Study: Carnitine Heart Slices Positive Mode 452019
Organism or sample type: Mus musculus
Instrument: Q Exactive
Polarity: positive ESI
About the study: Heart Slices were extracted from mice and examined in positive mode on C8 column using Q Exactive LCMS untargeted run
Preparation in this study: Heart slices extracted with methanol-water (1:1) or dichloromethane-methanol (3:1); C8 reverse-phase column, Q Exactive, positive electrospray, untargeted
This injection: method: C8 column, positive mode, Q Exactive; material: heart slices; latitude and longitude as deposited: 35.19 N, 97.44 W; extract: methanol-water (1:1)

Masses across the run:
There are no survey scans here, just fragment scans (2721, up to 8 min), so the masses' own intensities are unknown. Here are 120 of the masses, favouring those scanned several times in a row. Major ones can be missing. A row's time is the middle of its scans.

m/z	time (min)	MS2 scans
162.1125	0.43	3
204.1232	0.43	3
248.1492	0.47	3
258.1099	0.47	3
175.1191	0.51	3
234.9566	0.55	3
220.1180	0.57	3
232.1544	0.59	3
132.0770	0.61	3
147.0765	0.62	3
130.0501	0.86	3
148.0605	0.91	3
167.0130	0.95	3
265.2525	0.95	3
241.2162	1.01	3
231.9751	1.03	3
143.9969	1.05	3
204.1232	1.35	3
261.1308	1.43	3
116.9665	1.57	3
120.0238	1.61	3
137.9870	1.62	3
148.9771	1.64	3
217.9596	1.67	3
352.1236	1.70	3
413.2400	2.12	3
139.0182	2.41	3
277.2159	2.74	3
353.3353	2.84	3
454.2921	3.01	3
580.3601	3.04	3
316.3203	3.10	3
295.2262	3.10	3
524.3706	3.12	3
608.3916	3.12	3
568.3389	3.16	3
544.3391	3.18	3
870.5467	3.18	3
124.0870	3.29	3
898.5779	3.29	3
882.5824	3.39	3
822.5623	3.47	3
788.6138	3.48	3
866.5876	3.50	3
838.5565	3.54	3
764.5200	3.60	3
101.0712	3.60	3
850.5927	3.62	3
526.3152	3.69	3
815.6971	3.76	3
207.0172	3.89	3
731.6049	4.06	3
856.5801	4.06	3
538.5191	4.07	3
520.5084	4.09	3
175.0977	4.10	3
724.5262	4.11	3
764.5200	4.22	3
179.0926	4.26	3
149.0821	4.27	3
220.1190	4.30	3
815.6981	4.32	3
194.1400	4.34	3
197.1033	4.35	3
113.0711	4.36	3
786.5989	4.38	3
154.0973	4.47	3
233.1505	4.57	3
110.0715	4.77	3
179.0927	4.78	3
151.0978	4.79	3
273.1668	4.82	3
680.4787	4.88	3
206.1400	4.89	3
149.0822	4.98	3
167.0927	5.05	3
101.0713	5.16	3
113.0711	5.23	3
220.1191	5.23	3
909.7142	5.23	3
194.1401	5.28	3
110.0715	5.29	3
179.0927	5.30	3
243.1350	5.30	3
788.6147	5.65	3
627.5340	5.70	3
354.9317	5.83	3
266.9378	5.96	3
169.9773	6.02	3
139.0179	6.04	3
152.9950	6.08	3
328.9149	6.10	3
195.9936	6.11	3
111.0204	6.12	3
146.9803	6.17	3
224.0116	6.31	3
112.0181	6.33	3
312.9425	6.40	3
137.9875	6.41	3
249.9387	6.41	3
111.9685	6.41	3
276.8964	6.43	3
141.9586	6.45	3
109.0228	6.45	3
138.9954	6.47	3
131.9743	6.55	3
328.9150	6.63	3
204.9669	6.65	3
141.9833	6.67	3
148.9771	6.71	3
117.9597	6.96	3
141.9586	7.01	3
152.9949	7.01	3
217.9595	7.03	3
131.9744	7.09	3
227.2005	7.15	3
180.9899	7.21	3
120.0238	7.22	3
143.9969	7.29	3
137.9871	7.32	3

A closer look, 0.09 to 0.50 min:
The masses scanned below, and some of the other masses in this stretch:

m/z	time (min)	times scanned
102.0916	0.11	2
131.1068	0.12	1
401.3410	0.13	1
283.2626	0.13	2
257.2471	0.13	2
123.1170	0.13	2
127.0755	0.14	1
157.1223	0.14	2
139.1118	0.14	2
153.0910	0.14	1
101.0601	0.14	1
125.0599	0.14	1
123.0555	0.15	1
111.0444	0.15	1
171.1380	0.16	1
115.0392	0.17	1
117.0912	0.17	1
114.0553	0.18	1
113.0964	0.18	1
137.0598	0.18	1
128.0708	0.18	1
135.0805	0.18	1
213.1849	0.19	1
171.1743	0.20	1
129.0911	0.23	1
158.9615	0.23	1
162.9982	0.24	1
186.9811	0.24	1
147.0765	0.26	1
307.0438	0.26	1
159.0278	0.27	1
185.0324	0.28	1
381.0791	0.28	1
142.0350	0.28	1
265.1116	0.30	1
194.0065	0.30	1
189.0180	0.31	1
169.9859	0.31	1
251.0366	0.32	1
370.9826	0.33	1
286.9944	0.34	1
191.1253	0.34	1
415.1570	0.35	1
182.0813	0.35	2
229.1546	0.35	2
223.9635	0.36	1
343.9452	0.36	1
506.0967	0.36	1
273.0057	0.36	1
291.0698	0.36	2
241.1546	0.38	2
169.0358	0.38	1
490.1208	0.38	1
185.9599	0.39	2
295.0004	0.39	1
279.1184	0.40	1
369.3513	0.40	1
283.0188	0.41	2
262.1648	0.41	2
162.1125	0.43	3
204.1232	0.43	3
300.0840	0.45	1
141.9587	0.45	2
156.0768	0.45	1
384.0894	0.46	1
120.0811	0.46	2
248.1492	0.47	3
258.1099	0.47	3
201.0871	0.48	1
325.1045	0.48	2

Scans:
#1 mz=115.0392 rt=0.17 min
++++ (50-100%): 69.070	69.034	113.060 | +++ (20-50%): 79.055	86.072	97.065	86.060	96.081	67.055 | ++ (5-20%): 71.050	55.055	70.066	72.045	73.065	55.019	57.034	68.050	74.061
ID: Losses from the precursor: CO2 to 71.050, CH2O2 to 69.034, C2H4O2 to 55.019. By mass alone: 71.050 C4H7O+, 69.034 C4H5O+, 67.055 C5H7+, 57.034 C3H5O+, 55.055 C4H7+, 55.019 C3H3O+.

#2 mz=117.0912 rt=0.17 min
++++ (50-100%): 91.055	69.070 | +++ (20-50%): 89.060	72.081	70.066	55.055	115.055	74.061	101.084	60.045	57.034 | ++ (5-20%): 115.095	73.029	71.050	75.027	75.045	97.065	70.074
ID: Losses from the precursor: C2H4 to 89.060, C3H6 to 75.045, C2H6O to 71.050. By mass alone: 89.060 C4H9O2+, 75.045 C3H7O2+, 74.061 C3H8NO+, 73.029 C3H5O2+, 72.081 C4H10N+, 71.050 C4H7O+, 70.066 C4H8N+, 69.070 C5H9+, 60.045 C2H6NO+, 57.034 C3H5O+, 55.055 C4H7+. Often a marker: 89.060 (polyethylene glycol unit), 70.066 (proline immonium); isomers are possible.

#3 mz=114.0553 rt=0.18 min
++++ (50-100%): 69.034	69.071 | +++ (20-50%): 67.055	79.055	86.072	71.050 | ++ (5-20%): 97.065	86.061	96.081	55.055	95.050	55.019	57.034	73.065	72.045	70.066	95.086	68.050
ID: Likely formula C5H7NO2 ([M+H]+, ion C5H8NO2+).

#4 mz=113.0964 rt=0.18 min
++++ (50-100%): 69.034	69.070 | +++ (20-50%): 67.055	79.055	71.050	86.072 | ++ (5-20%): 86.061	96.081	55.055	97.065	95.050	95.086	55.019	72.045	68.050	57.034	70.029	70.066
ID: Likely formula C7H12O ([M+H]+, ion C7H13O+).
Assigned peaks: m/z 55.019 C3H3O+ loss of C4H10 | m/z 55.055 C4H7+ loss of C3H6O | m/z 57.034 C3H5O+ loss of C4H8 | m/z 67.055 C5H7+ loss of C2H6O | m/z 69.034 C4H5O+ loss of C3H8 | m/z 69.070 C5H9+ loss of C2H4O | m/z 71.050 C4H7O+ loss of C3H6 | m/z 79.055 C6H7+ | m/z 95.086 C7H11+ loss of H2O | m/z 97.065 C6H9O+ loss of CH4

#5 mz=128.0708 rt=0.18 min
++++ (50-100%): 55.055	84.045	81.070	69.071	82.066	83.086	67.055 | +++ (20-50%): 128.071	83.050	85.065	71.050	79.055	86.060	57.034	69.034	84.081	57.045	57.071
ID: Best ion formula, uncertain: C6H10NO2+.
Assigned peaks: m/z 55.055 C4H7+ loss of C2H3NO2 | m/z 57.034 C3H5O+ loss of C3H5NO | m/z 57.071 C4H9+ loss of C2HNO2 | m/z 67.055 C5H7+ loss of CH3NO2 | m/z 69.034 C4H5O+ loss of C2H5NO | m/z 69.071 C5H9+ loss of CHNO2 | m/z 71.050 C4H7O+ loss of C2H3NO | m/z 82.066 C5H8N+ loss of CH2O2 | m/z 83.050 C5H7O+ loss of CH3NO | m/z 84.045 C4H6NO+ loss of C2H4O | m/z 84.081 C5H10N+ loss of CO2 | m/z 85.065 C5H9O+ loss of HNCO | m/z 86.060 C4H8NO+ loss of C2H2O | m/z 128.071 C6H10NO2+ precursor

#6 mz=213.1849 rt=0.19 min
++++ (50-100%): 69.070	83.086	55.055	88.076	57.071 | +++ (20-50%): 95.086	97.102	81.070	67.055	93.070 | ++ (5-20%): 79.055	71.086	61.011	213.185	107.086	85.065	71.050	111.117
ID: The ion is C13H25O2+.
Assigned peaks: m/z 55.055 C4H7+ | m/z 57.071 C4H9+ | m/z 67.055 C5H7+ | m/z 69.070 C5H9+ | m/z 71.050 C4H7O+ | m/z 71.086 C5H11+ | m/z 79.055 C6H7+ | m/z 81.070 C6H9+ | m/z 83.086 C6H11+ | m/z 85.065 C5H9O+ | m/z 93.070 C7H9+ | m/z 95.086 C7H11+ | m/z 97.102 C7H13+ | m/z 107.086 C8H11+ | m/z 111.117 C8H15+ | m/z 213.185 C13H25O2+ precursor

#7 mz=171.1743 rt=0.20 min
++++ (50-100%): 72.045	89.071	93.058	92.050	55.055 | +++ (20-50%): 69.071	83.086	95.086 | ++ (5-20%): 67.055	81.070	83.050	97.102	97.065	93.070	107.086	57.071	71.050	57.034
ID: Likely formula C11H22O ([M+H]+, ion C11H23O+).

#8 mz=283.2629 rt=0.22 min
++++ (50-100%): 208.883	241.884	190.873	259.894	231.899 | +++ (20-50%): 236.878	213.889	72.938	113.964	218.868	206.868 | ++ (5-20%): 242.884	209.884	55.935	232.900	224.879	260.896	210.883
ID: Reads as inorganic or metal-containing ion.

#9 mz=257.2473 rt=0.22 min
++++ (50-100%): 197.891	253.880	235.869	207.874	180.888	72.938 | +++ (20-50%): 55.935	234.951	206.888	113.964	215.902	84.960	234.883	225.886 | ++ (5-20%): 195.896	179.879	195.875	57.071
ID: Reads as inorganic or metal-containing ion.

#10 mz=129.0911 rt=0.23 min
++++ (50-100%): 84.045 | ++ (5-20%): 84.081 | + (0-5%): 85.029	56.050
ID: By mass alone: 84.081 C5H10N+, 84.045 C4H6NO+. Often a marker: 84.081 (lysine or pipecolate immonium), 84.045 (glutamate or glutamine fragment); isomers are possible.

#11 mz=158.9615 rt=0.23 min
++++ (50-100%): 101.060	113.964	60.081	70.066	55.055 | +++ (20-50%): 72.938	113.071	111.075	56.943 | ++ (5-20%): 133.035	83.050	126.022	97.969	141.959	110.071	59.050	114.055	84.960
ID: Reads as salt cluster ion. A better scan would help confirm this.

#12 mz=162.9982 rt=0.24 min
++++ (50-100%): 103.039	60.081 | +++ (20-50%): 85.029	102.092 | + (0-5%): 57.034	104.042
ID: Reads as inorganic or metal-containing ion. A better scan would help confirm this.

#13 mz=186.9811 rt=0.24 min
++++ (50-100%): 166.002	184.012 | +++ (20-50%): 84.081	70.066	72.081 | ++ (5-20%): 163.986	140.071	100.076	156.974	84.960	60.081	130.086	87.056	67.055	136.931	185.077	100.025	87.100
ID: Reads as inorganic or metal-containing ion. A better scan would help confirm this.

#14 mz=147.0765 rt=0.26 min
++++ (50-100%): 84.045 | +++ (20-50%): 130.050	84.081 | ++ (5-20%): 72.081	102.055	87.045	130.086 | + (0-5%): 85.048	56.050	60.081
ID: C5H10N2O3, seen as [M+H]+. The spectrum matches Glutamine, N=C(O)CCC(N)C(=O)O (MSI level 2). No standard was run, so an isomer is possible. Class: Organic acids and derivatives > Carboxylic acids and derivatives.
Assigned peaks: m/z 56.050 C3H6N+ loss of C2H5NO3 | m/z 84.045 C4H6NO+ loss of CH5NO2 | m/z 102.055 C4H8NO2+ loss of CH3NO | m/z 130.050 C5H8NO3+ loss of NH3

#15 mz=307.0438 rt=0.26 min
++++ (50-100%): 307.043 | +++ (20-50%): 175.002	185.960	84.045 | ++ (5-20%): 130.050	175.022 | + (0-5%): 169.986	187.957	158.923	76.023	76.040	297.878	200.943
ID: Tentative formulas, best first: C8H12N4O7P+, score 0.32. Losses from the precursor: C5H8O4 to 175.002. By mass alone: 130.050 C5H8NO3+, 84.045 C4H6NO+. Often a marker: 84.045 (glutamate or glutamine fragment); isomers are possible.

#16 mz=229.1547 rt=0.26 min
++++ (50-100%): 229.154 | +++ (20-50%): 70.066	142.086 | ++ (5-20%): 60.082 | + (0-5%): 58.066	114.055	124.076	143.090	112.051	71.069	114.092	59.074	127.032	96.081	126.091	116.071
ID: Tentatively Tmap, CC(C(=O)N1CCCC1C(=O)[O-])[N+](C)(C)C (C11H21N2O3, [M]+). Class: Carboxylic acids and derivatives.
Structure candidates for C11H20N2O3 [M]+, most likely first: Tmap, CC(C(=O)N1CCCC1C(=O)[O-])[N+](C)(C)C: 0.70 | not listed: 0.30
Assigned peaks: m/z 58.066 C3H8N+ | m/z 60.082 C3H10N+ | m/z 70.066 C4H8N+ | m/z 114.055 C5H8NO2+ | m/z 114.092 C6H12NO+ | m/z 124.076 C7H10NO+ | m/z 142.086 C7H12NO2+ loss of C4H9NO | m/z 229.154 C11H21N2O3+ precursor

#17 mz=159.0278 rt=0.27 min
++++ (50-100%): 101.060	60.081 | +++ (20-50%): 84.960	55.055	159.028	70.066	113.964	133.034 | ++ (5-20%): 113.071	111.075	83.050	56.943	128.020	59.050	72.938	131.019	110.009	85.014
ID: By mass alone: 83.050 C5H7O+, 59.050 C3H7O+, 55.055 C4H7+.

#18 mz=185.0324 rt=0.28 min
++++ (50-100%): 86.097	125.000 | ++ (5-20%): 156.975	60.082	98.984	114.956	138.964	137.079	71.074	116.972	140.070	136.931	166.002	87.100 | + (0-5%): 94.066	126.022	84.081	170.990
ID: Comes out with scan 14, and together they fit one molecule, C5H10N2O3, as [M+H]+ there and [M+K]+ here. The ion is then C5H10KN2O3+.

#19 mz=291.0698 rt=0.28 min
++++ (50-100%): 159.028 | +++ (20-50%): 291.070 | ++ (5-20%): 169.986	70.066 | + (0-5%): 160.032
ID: Likely Inosine, O=c1nc[nH]c2c1ncn2C1OC(CO)C(O)C1O (C10H12N4O5, [M+Na]+). Class: Purine nucleosides.
Structure candidates for C10H12N4O5 [M+Na]+, most likely first: Inosine, O=c1nc[nH]c2c1ncn2C1OC(CO)C(O)C1O: 0.74 | Allopurinol riboside, OCC1OC(n2ncc3c(O)ncnc32)C(O)C1O: 0.04 | not listed: 0.22
Assigned peaks: m/z 70.066 C4H8N+ | m/z 159.028 C5H4N4NaO+ | m/z 291.070 C10H12N4NaO5+ precursor

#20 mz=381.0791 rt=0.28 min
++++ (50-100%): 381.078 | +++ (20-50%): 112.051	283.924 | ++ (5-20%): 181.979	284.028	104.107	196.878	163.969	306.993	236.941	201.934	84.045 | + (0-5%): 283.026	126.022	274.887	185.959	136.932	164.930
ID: Reads as inorganic or metal-containing ion. A better scan would help confirm this.

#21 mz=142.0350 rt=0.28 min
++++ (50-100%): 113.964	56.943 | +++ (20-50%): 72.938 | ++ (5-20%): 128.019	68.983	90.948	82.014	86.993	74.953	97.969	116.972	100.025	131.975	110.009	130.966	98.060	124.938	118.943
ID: Reads as inorganic or metal-containing ion. A better scan would help confirm this.

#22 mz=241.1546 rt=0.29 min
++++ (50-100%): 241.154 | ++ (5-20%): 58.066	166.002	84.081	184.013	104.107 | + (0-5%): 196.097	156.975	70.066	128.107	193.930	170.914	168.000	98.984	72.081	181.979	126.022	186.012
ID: Best ion formula, uncertain: C12H21N2O3+. A better scan would help confirm this.

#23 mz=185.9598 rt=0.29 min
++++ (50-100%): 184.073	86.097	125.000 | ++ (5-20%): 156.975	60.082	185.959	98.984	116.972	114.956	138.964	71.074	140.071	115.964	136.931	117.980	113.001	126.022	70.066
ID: Reads as inorganic or metal-containing ion. A better scan would help confirm this.

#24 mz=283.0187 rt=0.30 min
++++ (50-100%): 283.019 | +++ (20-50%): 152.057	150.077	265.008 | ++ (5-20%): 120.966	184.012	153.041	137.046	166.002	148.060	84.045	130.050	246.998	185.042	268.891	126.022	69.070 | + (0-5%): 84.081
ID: Losses from the precursor: 2 H2O to 246.998, H3PO4 to 185.042, C6H10O5 to 120.966. By mass alone: 69.070 C5H9+.

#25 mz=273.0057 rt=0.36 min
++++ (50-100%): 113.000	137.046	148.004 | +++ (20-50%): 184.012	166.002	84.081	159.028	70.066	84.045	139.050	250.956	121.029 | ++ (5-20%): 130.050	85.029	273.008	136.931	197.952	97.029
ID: By mass alone: 97.029 C5H5O2+, 85.029 C4H5O2+, 70.066 C4H8N+. Often a marker: 70.066 (proline immonium); isomers are possible.

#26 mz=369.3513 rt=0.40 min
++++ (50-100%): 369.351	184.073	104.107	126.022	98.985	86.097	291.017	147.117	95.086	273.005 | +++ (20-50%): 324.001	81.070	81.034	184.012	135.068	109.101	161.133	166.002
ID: By mass alone: 161.133 C12H17+, 147.117 C11H15+, 109.101 C8H13+, 104.107 C5H14NO+, 95.086 C7H11+, 86.097 C5H12N+, 81.070 C6H9+, 81.034 C5H5O+. Often a marker: 104.107 (choline); isomers are possible.

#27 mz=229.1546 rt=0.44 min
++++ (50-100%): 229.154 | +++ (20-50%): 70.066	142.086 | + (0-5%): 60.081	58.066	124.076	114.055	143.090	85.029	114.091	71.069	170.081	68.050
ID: Likely Tmap, CC(C(=O)N1CCCC1C(=O)[O-])[N+](C)(C)C (C11H21N2O3, [M]+). Class: Carboxylic acids and derivatives.
Structure candidates for C11H20N2O3 [M]+, most likely first: Tmap, CC(C(=O)N1CCCC1C(=O)[O-])[N+](C)(C)C: 0.70 | not listed: 0.30
Assigned peaks: m/z 58.066 C3H8N+ | m/z 60.081 C3H10N+ protonated trimethylamine | m/z 70.066 C4H8N+ pyrrolinium (proline/pyrrolidine immonium) | m/z 85.029 C4H5O2+ | m/z 114.055 C5H8NO2+ | m/z 114.091 C6H12NO+ | m/z 124.076 C7H10NO+ | m/z 142.086 C7H12NO2+ loss of C4H9NO | m/z 229.154 C11H21N2O3+ precursor

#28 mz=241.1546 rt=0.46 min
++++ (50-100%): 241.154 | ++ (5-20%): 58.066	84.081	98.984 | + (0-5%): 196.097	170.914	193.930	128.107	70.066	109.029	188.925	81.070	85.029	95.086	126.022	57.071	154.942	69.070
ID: Best ion formula, uncertain: C12H21N2O3+. A better scan would help confirm this.
Assigned peaks: m/z 57.071 C4H9+ | m/z 58.066 C3H8N+ | m/z 69.070 C5H9+ | m/z 70.066 C4H8N+ | m/z 81.070 C6H9+ | m/z 84.081 C5H10N+ | m/z 85.029 C4H5O2+ | m/z 95.086 C7H11+ | m/z 109.029 C6H5O2+ | m/z 128.107 C7H14NO+ | m/z 196.097 C10H14NO3+ loss of C2H7N | m/z 241.154 C12H21N2O3+ precursor

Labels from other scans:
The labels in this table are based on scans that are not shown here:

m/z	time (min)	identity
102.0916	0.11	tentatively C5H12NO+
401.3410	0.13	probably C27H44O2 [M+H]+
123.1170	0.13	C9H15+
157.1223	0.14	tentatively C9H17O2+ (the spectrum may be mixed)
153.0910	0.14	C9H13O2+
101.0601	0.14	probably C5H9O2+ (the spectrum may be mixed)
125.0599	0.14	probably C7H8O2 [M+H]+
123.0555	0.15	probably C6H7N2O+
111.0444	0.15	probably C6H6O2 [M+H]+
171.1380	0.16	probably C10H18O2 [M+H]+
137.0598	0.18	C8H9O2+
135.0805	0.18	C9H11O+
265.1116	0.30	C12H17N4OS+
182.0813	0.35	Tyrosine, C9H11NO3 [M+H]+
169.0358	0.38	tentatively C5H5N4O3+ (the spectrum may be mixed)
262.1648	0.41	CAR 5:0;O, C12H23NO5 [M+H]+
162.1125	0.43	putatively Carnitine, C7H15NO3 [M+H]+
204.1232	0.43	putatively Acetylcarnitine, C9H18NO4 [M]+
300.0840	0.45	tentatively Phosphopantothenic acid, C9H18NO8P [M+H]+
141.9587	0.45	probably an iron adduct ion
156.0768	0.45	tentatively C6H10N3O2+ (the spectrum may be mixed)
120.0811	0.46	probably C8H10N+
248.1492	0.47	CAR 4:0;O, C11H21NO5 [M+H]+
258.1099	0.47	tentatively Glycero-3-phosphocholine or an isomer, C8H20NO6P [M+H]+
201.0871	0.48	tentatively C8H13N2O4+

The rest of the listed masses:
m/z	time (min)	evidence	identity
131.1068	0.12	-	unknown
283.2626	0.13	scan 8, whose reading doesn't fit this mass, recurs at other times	unknown (perhaps background, or a peak's tail)
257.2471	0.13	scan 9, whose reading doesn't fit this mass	unknown
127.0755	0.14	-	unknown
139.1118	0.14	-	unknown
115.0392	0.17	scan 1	unknown
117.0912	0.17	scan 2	unknown
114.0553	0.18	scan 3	probably C5H7NO2 [M+H]+
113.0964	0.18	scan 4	probably C7H12O [M+H]+
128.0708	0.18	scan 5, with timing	probably [M+NH4]+ of the molecule that gives 111.0444 (C6H6O2)
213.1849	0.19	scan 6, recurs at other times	C13H25O2+ (perhaps background, or a peak's tail)
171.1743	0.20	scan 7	probably C11H22O [M+H]+
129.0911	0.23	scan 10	unknown
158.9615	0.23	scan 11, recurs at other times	probably a salt cluster ion (perhaps background, or a peak's tail)
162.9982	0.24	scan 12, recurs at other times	probably an inorganic or metal-containing ion (perhaps background, or a peak's tail)
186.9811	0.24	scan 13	probably an inorganic or metal-containing ion
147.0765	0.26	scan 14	putatively Glutamine, C5H10N2O3 [M+H]+
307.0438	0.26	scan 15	unknown
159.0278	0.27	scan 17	unknown
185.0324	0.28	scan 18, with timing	probably [M+K]+ of the molecule that gives 147.0765 (putatively Glutamine)
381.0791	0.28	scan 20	probably an inorganic or metal-containing ion
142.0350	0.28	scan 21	probably an inorganic or metal-containing ion
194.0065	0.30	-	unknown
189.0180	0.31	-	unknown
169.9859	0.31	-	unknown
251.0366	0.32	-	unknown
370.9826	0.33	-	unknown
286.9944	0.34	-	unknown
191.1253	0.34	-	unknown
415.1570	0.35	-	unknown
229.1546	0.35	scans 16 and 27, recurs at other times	likely Tmap, C11H21N2O3 [M]+ (perhaps background, or a peak's tail)
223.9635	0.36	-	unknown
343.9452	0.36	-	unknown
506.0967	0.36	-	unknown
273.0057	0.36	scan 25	unknown
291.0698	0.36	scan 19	likely Inosine, C10H12N4O5 [M+Na]+
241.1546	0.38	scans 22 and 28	tentatively C12H21N2O3+
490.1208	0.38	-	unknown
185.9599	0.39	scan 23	probably an inorganic or metal-containing ion
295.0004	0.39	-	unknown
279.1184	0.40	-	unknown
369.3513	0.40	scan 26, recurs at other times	unknown (perhaps background, or a peak's tail)
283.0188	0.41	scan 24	unknown
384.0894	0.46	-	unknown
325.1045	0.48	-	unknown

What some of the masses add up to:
- At 0.15 min, 2 masses probably come from one molecule, C6H6O2: 111.0444 [M+H]+ and 128.0708 [M+NH4]+.
- At 0.26 min, 2 masses probably come from one molecule, putatively Glutamine (C5H10N2O3): 147.0765 [M+H]+ and 185.0324 [M+K]+.